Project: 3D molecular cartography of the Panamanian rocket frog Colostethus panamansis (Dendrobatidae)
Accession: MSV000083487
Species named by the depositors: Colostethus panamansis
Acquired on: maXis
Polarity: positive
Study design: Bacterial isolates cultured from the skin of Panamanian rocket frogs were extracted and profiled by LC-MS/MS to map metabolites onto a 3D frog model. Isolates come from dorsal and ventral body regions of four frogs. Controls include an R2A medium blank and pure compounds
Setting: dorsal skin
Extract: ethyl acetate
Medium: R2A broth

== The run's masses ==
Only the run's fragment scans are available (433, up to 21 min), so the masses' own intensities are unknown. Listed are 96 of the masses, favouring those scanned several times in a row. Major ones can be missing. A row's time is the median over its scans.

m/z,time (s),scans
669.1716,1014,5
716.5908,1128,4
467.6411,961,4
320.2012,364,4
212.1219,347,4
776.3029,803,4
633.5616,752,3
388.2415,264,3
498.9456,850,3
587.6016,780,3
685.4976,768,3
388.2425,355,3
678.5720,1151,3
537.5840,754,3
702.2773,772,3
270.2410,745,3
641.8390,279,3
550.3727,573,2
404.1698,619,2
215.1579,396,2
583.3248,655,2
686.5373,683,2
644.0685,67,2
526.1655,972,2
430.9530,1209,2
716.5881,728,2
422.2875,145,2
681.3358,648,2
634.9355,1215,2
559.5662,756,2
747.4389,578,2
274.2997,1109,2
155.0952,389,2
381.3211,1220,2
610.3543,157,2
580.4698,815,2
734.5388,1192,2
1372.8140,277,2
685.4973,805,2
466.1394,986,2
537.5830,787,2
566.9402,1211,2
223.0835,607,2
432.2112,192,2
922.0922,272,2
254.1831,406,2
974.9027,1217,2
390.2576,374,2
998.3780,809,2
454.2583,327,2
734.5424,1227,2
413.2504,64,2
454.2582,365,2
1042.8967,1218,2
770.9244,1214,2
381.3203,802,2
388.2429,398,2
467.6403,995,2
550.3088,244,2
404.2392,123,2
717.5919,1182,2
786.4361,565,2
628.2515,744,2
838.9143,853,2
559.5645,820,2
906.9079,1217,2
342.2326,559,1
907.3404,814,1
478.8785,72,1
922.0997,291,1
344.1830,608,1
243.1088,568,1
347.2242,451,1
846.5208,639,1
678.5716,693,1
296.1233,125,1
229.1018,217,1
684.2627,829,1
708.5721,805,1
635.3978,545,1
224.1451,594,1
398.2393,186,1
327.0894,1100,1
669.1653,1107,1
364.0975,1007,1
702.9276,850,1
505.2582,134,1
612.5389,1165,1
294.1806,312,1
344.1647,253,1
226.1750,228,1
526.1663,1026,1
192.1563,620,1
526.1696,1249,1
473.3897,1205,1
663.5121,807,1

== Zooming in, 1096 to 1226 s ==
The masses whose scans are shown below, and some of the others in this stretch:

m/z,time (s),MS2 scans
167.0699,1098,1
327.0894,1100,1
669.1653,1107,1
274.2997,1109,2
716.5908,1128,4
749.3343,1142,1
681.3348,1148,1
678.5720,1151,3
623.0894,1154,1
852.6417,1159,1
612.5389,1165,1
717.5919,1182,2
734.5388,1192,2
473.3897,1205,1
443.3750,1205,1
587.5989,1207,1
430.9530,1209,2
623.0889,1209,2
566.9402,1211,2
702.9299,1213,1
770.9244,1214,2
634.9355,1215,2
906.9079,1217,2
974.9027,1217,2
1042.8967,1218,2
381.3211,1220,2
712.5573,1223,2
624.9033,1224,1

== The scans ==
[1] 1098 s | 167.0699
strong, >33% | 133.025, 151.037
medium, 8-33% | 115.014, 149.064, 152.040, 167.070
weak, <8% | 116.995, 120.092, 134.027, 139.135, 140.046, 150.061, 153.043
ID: Best ion formula, uncertain: C9H11O3+. Some main peaks are unassigned, so the spectrum may be mixed.

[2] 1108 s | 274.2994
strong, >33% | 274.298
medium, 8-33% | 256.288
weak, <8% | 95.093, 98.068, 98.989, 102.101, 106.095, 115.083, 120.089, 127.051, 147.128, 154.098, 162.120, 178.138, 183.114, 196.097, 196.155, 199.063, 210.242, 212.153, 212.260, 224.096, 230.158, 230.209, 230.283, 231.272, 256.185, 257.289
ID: Losses from the precursor: H2O to 256.288.

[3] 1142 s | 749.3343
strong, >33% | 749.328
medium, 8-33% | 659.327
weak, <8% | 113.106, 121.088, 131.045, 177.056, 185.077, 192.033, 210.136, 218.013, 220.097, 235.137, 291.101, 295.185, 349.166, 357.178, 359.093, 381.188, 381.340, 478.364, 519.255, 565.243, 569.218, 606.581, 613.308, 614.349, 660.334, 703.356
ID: Fragments with one fitting formula: 113.106 C6H13N2+.

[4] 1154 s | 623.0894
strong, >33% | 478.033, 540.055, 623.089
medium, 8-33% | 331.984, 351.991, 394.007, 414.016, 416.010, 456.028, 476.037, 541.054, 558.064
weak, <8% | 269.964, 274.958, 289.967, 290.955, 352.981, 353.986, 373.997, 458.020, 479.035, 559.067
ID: Ranked ion formulas (unconfirmed): C18H29N2O18P2+ 0.20.

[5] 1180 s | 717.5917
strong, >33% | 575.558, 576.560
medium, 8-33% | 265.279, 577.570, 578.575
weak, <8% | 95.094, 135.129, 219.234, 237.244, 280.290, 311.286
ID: A weak lead: PE-Cer 38:1;O2, C40H81N2O6P, [M+H]+. Confidence 0.57.

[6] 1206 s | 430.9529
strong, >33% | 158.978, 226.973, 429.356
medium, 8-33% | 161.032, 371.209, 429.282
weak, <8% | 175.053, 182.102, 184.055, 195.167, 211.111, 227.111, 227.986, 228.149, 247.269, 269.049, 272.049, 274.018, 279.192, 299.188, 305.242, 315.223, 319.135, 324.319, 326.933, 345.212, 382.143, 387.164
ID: Reads as inorganic or metal-containing ion. A better scan would help confirm this. Confidence 0.69.

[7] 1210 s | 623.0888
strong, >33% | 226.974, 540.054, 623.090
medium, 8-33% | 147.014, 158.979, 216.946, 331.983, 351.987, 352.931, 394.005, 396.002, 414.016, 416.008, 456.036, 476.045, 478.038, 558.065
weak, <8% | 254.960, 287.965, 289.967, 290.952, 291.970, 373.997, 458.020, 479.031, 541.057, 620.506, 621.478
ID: Ranked ion formulas (unconfirmed): C18H29N2O18P2+ 0.13.

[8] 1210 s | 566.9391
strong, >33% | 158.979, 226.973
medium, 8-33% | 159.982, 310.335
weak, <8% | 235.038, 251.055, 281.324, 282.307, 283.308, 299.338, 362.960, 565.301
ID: Reads as inorganic or metal-containing ion. Confidence 0.80.

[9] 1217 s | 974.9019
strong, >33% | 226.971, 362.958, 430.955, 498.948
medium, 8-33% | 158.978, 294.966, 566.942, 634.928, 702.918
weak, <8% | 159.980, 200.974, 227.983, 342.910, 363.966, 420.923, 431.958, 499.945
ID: Best ion formula, uncertain: C62H120NO6+. A better scan would help confirm this. Some main peaks are unassigned, so the spectrum may be mixed.

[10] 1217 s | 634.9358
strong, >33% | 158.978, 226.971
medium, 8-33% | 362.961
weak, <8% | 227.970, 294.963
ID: Reads as inorganic or metal-containing ion. Confidence 0.80.

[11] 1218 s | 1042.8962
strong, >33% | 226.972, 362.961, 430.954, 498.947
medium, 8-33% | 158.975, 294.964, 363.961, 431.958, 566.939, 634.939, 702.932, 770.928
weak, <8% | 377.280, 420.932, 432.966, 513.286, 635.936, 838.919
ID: Best ion formula, uncertain: C63H121NNaO8+. Another ion of the same compound would help confirm this. Some main peaks are unassigned, so the spectrum may be mixed.

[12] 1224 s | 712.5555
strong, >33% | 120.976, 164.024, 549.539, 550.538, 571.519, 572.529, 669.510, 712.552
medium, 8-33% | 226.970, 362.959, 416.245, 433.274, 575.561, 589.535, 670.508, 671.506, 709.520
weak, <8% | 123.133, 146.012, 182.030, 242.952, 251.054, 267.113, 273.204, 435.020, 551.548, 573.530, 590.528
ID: Losses from the precursor: C3H6 to 670.508. Ranked ion formulas (unconfirmed): C44H74NO6+ 0.26.

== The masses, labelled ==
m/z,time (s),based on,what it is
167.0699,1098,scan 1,tentatively C9H11O3+ (the spectrum may be mixed)
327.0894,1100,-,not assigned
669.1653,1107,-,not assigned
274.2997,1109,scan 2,not assigned
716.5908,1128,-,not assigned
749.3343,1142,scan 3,not assigned
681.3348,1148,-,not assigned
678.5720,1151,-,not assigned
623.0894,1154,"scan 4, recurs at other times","not assigned (perhaps background, or a peak's tail)"
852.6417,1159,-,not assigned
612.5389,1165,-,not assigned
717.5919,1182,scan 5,"tentatively PE-Cer 38:1;O2, C40H81N2O6P [M+H]+"
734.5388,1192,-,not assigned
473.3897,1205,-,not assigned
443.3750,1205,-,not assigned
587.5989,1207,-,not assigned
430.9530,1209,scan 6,probably an inorganic or metal-containing ion
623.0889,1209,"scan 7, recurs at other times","not assigned (perhaps background, or a peak's tail)"
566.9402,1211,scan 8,probably an inorganic or metal-containing ion
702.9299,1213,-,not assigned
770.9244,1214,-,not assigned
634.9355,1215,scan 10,probably an inorganic or metal-containing ion
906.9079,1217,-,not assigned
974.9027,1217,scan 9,tentatively C62H120NO6+ (the spectrum may be mixed)
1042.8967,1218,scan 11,tentatively C63H121NNaO8+ (the spectrum may be mixed)
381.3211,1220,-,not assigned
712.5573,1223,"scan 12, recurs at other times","not assigned (perhaps background, or a peak's tail)"
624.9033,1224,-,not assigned